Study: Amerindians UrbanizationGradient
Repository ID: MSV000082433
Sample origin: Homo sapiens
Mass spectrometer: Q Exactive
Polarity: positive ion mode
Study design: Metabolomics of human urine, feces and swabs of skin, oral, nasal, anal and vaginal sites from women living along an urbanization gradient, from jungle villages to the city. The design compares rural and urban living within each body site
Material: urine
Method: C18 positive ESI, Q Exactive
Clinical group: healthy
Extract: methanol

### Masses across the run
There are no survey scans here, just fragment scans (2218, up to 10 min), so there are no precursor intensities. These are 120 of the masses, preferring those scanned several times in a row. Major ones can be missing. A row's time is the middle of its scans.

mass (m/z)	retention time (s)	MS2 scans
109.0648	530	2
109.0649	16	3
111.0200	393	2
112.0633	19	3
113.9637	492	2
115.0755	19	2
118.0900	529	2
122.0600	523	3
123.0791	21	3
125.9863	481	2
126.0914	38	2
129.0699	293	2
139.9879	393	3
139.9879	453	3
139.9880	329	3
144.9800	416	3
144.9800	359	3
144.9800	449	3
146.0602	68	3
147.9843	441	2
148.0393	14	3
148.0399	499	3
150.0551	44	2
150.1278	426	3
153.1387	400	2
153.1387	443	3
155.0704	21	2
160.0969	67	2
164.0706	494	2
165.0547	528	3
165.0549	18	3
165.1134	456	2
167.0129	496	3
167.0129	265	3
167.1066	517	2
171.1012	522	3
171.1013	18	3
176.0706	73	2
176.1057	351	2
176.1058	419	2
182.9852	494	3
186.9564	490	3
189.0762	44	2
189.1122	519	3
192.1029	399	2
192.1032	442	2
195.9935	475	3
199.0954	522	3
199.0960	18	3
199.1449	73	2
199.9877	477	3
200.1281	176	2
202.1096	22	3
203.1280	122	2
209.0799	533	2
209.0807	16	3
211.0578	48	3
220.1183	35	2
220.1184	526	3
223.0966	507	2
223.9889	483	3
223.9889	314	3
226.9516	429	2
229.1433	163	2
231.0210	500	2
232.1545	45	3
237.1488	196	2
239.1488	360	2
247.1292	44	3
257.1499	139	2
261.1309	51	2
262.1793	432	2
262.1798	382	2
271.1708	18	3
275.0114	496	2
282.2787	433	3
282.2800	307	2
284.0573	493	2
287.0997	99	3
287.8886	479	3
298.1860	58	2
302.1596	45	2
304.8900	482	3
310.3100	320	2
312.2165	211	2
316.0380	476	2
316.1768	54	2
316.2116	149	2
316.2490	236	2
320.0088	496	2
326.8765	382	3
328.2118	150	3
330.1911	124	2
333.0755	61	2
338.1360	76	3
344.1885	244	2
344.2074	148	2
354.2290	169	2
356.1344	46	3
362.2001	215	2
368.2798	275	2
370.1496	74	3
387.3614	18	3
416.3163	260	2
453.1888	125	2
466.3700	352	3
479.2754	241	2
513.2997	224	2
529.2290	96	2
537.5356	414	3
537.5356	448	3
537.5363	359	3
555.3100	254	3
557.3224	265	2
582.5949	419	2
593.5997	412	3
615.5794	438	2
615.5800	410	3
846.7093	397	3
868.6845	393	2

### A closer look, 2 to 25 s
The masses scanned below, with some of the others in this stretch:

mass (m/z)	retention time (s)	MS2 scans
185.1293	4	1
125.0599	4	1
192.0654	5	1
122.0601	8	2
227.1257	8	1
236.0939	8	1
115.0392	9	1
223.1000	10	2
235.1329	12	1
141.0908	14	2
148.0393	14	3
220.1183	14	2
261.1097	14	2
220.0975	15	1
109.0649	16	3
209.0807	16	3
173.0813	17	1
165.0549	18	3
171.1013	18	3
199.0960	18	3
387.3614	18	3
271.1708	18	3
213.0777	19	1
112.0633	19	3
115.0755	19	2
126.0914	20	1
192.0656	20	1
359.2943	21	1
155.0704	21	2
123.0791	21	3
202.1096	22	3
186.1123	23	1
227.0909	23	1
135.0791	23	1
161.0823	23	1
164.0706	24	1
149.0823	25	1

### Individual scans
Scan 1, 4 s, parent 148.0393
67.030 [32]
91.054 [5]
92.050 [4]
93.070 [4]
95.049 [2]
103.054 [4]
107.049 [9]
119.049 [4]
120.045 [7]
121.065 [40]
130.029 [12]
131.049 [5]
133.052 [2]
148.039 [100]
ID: The ion is C8H6NO2+.

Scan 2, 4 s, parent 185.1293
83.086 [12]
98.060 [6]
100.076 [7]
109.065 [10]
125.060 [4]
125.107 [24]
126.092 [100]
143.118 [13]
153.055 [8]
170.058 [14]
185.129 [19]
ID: C9H17N2O2+; most likely C9H16N2O2 as [M+H]+. No structure assigned. Estimated probability 0.81.
Structure candidates for C9H16N2O2 [M+H]+, most likely first: N-[3-(2-oxopyrrolidin-1-yl)propyl]acetamide, CC(=O)NCCCN1CCCC1=O 36% | something else 64%
Peak formulas, by exact mass: 185.129 = C9H17N2O2+ (precursor) | 143.118 = C7H15N2O+ (loss of C2H2O) | 126.092 = C7H12NO+ (loss of C2H5NO) | 125.107 = C7H13N2+ (loss of C2H4O2) | 125.060 = C7H9O2+ (loss of C2H8N2) | 109.065 = C7H9O+ (loss of C2H8N2O) | 100.076 = C5H10NO+ (loss of C4H7NO) | 98.060 = C5H8NO+ (loss of C4H9NO) | 83.086 = C6H11+

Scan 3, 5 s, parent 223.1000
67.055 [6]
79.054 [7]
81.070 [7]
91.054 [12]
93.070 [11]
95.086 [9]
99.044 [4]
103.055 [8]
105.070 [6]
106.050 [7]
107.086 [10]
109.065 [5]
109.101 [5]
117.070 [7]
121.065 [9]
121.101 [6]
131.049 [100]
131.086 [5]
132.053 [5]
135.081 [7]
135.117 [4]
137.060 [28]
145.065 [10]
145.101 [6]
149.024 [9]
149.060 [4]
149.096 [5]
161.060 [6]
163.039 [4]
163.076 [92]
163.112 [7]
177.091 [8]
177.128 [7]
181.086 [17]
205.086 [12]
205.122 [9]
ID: Small ions: 145.101 C11H13+, 121.101 C9H13+, 117.070 C9H9+, 107.086 C8H11+, 105.070 C8H9+, 103.055 C8H7+, 95.086 C7H11+, 93.070 C7H9+, 91.054 C7H7+, 81.070 C6H9+, 79.054 C6H7+, 67.055 C5H7+.

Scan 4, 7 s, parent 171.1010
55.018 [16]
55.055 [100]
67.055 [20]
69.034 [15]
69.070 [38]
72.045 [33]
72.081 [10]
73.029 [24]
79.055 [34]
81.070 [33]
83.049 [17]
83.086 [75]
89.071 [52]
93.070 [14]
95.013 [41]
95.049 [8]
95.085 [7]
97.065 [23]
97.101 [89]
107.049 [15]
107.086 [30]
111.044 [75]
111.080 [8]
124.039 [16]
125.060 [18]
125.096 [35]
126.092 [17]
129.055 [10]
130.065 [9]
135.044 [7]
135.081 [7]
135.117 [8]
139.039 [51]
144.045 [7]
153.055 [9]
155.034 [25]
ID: The ion is C9H15O3+. Estimated probability 1.00.
Structure candidates, most likely first: Azelaic acid, O=C(O)CCCCCCCC(=O)O as [M+H-H2O]+ 23% | 3-pentan-3-yloxolane-2,5-dione, CCC(CC)C1CC(=O)OC1=O as [M+H]+ 4% | something else 73%
Peak formulas, by exact mass: 135.081 = C9H11O+ (loss of 2 H2O) | 129.055 = C6H9O3+ (loss of C3H6) | 125.096 = C8H13O+ (loss of CH2O2) | 125.060 = C7H9O2+ (loss of C2H6O) | 111.080 = C7H11O+ (loss of C2H4O2) | 111.044 = C6H7O2+ (loss of C3H8O) | 107.086 = C8H11+ (loss of CH2O2 + H2O) | 107.049 = C7H7O+ | 97.101 = C7H13+ (loss of C2H2O3) | 97.065 = C6H9O+ (loss of C3H6O2) | 95.085 = C7H11+ (loss of C2H4O3) | 95.049 = C6H7O+ (loss of C3H8O2) | 93.070 = C7H9+ (loss of C2H6O3) | 83.086 = C6H11+ (loss of C3H4O3) | 83.049 = C5H7O+ (loss of C4H8O2) | 81.070 = C6H9+ (loss of C3H6O3) | 79.055 = C6H7+ (loss of C3H8O3) | 73.029 = C3H5O2+ (loss of C6H10O) | 69.070 = C5H9+ | 69.034 = C4H5O+ | 67.055 = C5H7+ | 55.055 = C4H7+ | 55.018 = C3H3O+

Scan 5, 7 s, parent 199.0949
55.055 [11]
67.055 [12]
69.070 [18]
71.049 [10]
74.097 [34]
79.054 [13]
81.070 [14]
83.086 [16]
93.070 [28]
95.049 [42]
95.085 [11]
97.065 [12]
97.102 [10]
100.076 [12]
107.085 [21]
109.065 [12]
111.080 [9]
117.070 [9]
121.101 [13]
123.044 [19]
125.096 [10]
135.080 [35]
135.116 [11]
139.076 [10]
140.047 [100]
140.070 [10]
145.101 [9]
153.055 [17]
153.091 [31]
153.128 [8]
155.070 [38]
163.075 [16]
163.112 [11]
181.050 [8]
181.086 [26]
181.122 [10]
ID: Small ions: 153.055 C8H9O3+, 145.101 C11H13+, 125.096 C8H13O+, 123.044 C7H7O2+, 121.101 C9H13+, 109.065 C7H9O+, 107.085 C8H11+, 97.102 C7H13+, 97.065 C6H9O+, 95.085 C7H11+, 95.049 C6H7O+, 93.070 C7H9+, 83.086 C6H11+, 81.070 C6H9+, 79.054 C6H7+, 71.049 C4H7O+, 69.070 C5H9+, 55.055 C4H7+.

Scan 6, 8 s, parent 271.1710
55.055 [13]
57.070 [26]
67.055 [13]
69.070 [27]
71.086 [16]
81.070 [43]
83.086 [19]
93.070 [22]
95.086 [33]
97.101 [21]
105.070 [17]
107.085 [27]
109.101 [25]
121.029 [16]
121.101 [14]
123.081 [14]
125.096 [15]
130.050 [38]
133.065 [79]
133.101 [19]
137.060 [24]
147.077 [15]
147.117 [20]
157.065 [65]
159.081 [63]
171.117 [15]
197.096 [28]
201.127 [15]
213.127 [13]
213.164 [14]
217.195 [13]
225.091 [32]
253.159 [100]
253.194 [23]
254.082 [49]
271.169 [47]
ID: Tentatively Estrone, CC12CCC3c4ccc(O)cc4CCC3C1CCC2=O or a related isomer (C18H22O2, [M+H]+). Estimated probability 0.66.
Structure candidates for C18H22O2 [M+H]+, most likely first: Estrone, CC12CCC3c4ccc(O)cc4CCC3C1CCC2=O 30% | something else 70%
Peak formulas, by exact mass: 271.169 = C18H23O2+ (precursor) | 253.159 = C18H21O+ (loss of H2O) | 213.164 = C16H21+ (loss of C2H2O2) | 213.127 = C15H17O+ (loss of C3H6O) | 201.127 = C14H17O+ (loss of C4H6O) | 197.096 = C14H13O+ (loss of C4H10O) | 171.117 = C13H15+ | 159.081 = C11H11O+ | 157.065 = C11H9O+ | 147.117 = C11H15+ | 137.060 = C8H9O2+ | 133.101 = C10H13+ | 133.065 = C9H9O+ | 125.096 = C8H13O+ | 123.081 = C8H11O+ | 121.101 = C9H13+ | 121.029 = C7H5O2+ | 109.101 = C8H13+ | 107.085 = C8H11+ | 105.070 = C8H9+ | 97.101 = C7H13+ | 95.086 = C7H11+ | 93.070 = C7H9+ | 83.086 = C6H11+ | 81.070 = C6H9+ | 71.086 = C5H11+ | 69.070 = C5H9+ | 67.055 = C5H7+ | 57.070 = C4H9+ | 55.055 = C4H7+

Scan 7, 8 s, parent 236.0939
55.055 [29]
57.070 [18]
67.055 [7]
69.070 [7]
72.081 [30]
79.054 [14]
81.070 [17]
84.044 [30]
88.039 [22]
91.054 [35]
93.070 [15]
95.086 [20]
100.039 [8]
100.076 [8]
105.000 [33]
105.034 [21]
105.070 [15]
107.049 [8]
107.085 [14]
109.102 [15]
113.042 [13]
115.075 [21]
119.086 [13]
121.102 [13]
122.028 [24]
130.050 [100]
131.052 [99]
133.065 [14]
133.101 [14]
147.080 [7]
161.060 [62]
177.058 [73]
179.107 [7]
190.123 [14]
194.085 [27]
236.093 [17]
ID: Precursor loses C2H2O to 194.085. Formula candidates: C9H18NO4S+, score 0.59. Under C9H18NO4S+: assigned product ions: 194.085 C7H16NO3S+, 177.058 C7H13O3S+, 133.065 C9H9O+, 131.052 C6H11OS+, 130.050 C5H8NO3+, 122.028 C3H8NO2S+, 121.102 C9H13+, 119.086 C9H11+, 115.075 C6H11O2+, 113.042 C6H9S+, 109.102 C8H13+, 107.085 C8H11+, 107.049 C7H7O+, 105.070 C8H9+, 105.034 C7H5O+, 105.000 C3H5O2S+, 100.076 C5H10NO+, 100.039 C4H6NO2+, 95.086 C7H11+, 93.070 C7H9+, 91.054 C7H7+, 88.039 C3H6NO2+, 84.044 C4H6NO+, 81.070 C6H9+, 79.054 C6H7+, 72.081 C4H10N+, 69.070 C5H9+, 67.055 C5H7+, 57.070 C4H9+, 55.055 C4H7+.

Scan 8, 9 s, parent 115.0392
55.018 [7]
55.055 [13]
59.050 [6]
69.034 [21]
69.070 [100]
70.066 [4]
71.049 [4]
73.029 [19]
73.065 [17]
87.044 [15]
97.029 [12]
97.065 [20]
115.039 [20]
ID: C5H7O3+; most likely C5H6O3 as [M+H]+. No structure assigned. Much of the strong signal is not assigned to this ion.

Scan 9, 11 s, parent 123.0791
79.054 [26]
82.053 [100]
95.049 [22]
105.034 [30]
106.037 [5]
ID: Small ions: 95.049 C6H7O+, 79.054 C6H7+.

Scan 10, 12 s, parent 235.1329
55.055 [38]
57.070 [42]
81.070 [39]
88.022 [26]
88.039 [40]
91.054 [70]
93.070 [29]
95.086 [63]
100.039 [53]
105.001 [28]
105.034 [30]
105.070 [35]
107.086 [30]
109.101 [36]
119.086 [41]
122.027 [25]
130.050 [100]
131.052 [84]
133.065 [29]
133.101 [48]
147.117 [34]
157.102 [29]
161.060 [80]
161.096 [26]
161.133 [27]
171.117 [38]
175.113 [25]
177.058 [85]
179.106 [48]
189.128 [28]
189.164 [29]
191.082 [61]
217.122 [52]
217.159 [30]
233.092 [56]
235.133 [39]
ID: The ion is C14H19O3+. Estimated probability 0.95.
Peak formulas, by exact mass: 235.133 = C14H19O3+ (precursor) | 217.122 = C14H17O2+ (loss of H2O) | 189.128 = C13H17O+ (loss of CH2O2) | 179.106 = C11H15O2+ (loss of C3H4O) | 175.113 = C12H15O+ (loss of C2H4O2) | 171.117 = C13H15+ (loss of CH2O2 + H2O) | 161.133 = C12H17+ (loss of C2H2O3) | 161.096 = C11H13O+ (loss of C3H6O2) | 161.060 = C10H9O2+ (loss of C4H10O) | 157.102 = C12H13+ (loss of C2H6O3) | 147.117 = C11H15+ (loss of C3H4O3) | 133.101 = C10H13+ | 133.065 = C9H9O+ | 119.086 = C9H11+ | 109.101 = C8H13+ | 107.086 = C8H11+ | 105.070 = C8H9+ | 105.034 = C7H5O+ | 95.086 = C7H11+ | 93.070 = C7H9+ | 91.054 = C7H7+ | 81.070 = C6H9+ | 57.070 = C4H9+ | 55.055 = C4H7+

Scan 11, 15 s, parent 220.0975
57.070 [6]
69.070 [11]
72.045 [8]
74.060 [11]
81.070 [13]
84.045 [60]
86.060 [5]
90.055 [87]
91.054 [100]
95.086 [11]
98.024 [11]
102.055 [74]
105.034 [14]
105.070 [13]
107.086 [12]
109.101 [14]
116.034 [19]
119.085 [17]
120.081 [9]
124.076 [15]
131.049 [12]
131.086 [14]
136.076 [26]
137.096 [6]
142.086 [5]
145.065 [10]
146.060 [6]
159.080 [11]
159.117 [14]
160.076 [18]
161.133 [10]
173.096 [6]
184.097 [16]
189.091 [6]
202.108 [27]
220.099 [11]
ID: Best ion formula, uncertain: C12H14NO3+. Estimated probability 0.85.
Peak formulas, by exact mass: 220.099 = C12H14NO3+ (precursor) | 160.076 = C10H10NO+ (loss of C2H4O2) | 159.080 = C11H11O+ (loss of CH3NO2) | 146.060 = C9H8NO+ (loss of C3H6O2) | 145.065 = C10H9O+ (loss of C2H5NO2) | 137.096 = C9H13O+ (loss of C3HNO2) | 136.076 = C8H10NO+ (loss of C4H4O2) | 131.086 = C10H11+ (loss of C2H3NO3) | 131.049 = C9H7O+ (loss of C3H7NO2) | 124.076 = C7H10NO+ (loss of C5H4O2) | 120.081 = C8H10N+ | 119.085 = C9H11+ | 116.034 = C4H6NO3+ | 107.086 = C8H11+ | 105.070 = C8H9+ | 105.034 = C7H5O+ | 102.055 = C4H8NO2+ | 98.024 = C4H4NO2+ | 95.086 = C7H11+ | 91.054 = C7H7+ | 90.055 = C3H8NO2+ | 86.060 = C4H8NO+ | 84.045 = C4H6NO+ | 81.070 = C6H9+ | 74.060 = C3H8NO+ | 72.045 = C3H6NO+ | 69.070 = C5H9+ | 57.070 = C4H9+

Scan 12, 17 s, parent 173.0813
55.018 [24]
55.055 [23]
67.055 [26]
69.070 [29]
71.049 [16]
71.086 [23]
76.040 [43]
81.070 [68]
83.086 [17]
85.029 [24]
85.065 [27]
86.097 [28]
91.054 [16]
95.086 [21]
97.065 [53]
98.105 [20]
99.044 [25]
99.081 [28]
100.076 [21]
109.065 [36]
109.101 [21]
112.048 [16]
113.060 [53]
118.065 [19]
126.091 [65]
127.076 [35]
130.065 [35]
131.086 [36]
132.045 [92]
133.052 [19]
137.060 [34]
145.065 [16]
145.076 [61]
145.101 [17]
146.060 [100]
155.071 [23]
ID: Precursor loses 2 H2O to 137.060, CH2O2 to 127.076, C2H4O2 to 113.060, CH2O2 + H2O to 109.065. Small ions: 155.071 C8H11O3+, 145.076 C9H9N2+, 130.065 C9H8N+, 127.076 C7H11O2+, 118.065 C8H8N+, 113.060 C6H9O2+, 109.065 C7H9O+, 100.076 C5H10NO+, 99.081 C6H11O+, 99.044 C5H7O2+, 97.065 C6H9O+, 95.086 C7H11+, 85.065 C5H9O+, 85.029 C4H5O2+, 83.086 C6H11+, 81.070 C6H9+, 71.086 C5H11+, 71.049 C4H7O+, 69.070 C5H9+, 67.055 C5H7+, 55.055 C4H7+, 55.018 C3H3O+. Often a marker: 130.065 (indole methylene); isomers are possible.

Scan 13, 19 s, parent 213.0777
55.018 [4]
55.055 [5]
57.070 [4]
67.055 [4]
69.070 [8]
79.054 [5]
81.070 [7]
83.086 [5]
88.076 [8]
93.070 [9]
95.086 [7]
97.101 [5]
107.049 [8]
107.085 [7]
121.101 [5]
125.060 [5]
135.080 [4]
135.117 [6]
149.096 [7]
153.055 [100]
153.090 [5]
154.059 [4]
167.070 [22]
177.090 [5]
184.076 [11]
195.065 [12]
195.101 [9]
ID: Small ions: 153.055 C8H9O3+, 149.096 C10H13O+, 125.060 C7H9O2+, 121.101 C9H13+, 107.085 C8H11+, 107.049 C7H7O+, 95.086 C7H11+, 93.070 C7H9+, 83.086 C6H11+, 81.070 C6H9+, 69.070 C5H9+.

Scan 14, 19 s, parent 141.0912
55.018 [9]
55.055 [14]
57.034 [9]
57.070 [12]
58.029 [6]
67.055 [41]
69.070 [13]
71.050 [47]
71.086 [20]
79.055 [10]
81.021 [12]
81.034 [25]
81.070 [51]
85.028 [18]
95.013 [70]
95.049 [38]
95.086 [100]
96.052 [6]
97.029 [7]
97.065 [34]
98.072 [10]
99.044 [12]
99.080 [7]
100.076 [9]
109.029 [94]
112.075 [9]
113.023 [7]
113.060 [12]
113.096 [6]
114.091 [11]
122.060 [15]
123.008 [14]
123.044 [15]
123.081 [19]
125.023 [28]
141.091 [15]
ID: C8H13O2+; most likely C8H12O2 as [M+H]+. No structure assigned. Estimated probability 0.71.
Peak formulas, by exact mass: 141.091 = C8H13O2+ (precursor) | 123.081 = C8H11O+ (loss of H2O) | 113.096 = C7H13O+ (loss of CO) | 113.060 = C6H9O2+ (loss of C2H4) | 99.080 = C6H11O+ (loss of C2H2O) | 99.044 = C5H7O2+ (loss of C3H6) | 97.065 = C6H9O+ (loss of C2H4O) | 97.029 = C5H5O2+ (loss of C3H8) | 95.086 = C7H11+ (loss of CH2O2) | 95.049 = C6H7O+ (loss of C2H6O) | 85.028 = C4H5O2+ (loss of C4H8) | 81.070 = C6H9+ (loss of C2H4O2) | 81.034 = C5H5O+ (loss of C3H8O) | 79.055 = C6H7+ (loss of C2H6O2) | 71.086 = C5H11+ (loss of C3H2O2) | 71.050 = C4H7O+ (loss of C4H6O) | 69.070 = C5H9+ (loss of C3H4O2) | 67.055 = C5H7+ (loss of C3H6O2) | 57.070 = C4H9+ (loss of C4H4O2) | 57.034 = C3H5O+ (loss of C5H8O) | 55.055 = C4H7+ (loss of C4H6O2) | 55.018 = C3H3O+ (loss of C5H10O)

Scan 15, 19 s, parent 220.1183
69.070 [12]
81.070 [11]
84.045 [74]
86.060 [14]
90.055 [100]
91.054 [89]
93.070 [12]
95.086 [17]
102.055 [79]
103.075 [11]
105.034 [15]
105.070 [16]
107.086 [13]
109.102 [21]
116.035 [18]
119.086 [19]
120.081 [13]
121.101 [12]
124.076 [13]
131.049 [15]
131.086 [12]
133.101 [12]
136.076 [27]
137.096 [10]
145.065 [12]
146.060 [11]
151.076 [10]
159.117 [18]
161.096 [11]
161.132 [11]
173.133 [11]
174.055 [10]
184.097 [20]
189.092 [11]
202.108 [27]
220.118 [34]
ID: Best ion formula, uncertain: C9H18NO5+. This scan alone may not settle the call. Estimated probability 0.88.
Peak formulas, by exact mass: 220.118 = C9H18NO5+ (precursor) | 202.108 = C9H16NO4+ (loss of H2O) | 184.097 = C9H14NO3+ (loss of 2 H2O) | 136.076 = C8H10NO+ | 131.049 = C9H7O+ | 124.076 = C7H10NO+ | 120.081 = C8H10N+ | 116.035 = C4H6NO3+ | 109.102 = C8H13+ | 107.086 = C8H11+ | 105.070 = C8H9+ | 105.034 = C7H5O+ | 103.075 = C5H11O2+ | 102.055 = C4H8NO2+ | 95.086 = C7H11+ | 93.070 = C7H9+ | 91.054 = C7H7+ | 90.055 = C3H8NO2+ | 86.060 = C4H8NO+ | 84.045 = C4H6NO+ | 81.070 = C6H9+ | 69.070 = C5H9+

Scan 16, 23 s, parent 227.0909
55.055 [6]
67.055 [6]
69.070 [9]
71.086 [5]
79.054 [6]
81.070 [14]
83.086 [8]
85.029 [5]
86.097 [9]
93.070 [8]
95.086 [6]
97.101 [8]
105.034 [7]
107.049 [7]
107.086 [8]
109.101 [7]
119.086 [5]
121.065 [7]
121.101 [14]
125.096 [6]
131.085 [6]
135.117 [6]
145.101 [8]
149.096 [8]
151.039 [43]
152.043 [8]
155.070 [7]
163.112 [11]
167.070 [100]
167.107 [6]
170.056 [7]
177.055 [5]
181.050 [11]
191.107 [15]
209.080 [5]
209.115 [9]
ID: C11H15O5+; most likely C11H14O5 as [M+H]+. No structure assigned. Estimated probability 0.73.
Peak formulas, by exact mass: 181.050 = C9H9O4+ (loss of C2H6O) | 177.055 = C10H9O3+ | 167.070 = C9H11O3+ (loss of C2H4O2) | 155.070 = C8H11O3+ (loss of C3H4O2) | 151.039 = C8H7O3+ (loss of C3H8O2) | 149.096 = C10H13O+ (loss of CH2O4) | 131.085 = C10H11+ (loss of CH4O5) | 125.096 = C8H13O+ | 121.101 = C9H13+ | 121.065 = C8H9O+ | 119.086 = C9H11+ | 109.101 = C8H13+ | 107.086 = C8H11+ | 107.049 = C7H7O+ | 105.034 = C7H5O+ | 97.101 = C7H13+ | 95.086 = C7H11+ | 93.070 = C7H9+ | 85.029 = C4H5O2+ | 83.086 = C6H11+ | 81.070 = C6H9+ | 79.054 = C6H7+ | 71.086 = C5H11+ | 69.070 = C5H9+ | 67.055 = C5H7+ | 55.055 = C4H7+

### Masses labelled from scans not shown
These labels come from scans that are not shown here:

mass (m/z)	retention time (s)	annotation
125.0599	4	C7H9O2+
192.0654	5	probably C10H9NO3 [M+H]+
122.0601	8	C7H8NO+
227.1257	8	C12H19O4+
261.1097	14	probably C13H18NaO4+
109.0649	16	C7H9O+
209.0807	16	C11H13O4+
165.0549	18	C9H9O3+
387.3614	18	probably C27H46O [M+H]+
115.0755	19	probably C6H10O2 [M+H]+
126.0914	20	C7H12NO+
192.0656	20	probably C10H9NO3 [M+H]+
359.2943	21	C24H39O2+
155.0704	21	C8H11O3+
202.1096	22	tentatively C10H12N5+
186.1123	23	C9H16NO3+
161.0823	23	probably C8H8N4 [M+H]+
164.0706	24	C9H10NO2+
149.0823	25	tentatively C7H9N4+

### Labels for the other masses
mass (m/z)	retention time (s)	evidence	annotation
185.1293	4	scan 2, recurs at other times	probably C9H16N2O2 [M+H]+ (perhaps background, or a peak's tail)
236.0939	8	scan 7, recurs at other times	unlabelled (perhaps background, or a peak's tail)
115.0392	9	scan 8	probably C5H6O3 [M+H]+ (the spectrum may be mixed)
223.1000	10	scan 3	unlabelled
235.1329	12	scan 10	C14H19O3+
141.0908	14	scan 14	probably C8H12O2 [M+H]+
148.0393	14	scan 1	probably C8H6NO2+
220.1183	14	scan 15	tentatively C9H18NO5+
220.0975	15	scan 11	tentatively C12H14NO3+
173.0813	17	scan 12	unlabelled
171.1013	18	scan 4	C9H15O3+
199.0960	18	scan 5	unlabelled
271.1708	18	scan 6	tentatively Estrone or an isomer, C18H22O2 [M+H]+
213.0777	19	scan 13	unlabelled
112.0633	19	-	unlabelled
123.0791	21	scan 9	unlabelled
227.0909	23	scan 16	probably C11H14O5 [M+H]+
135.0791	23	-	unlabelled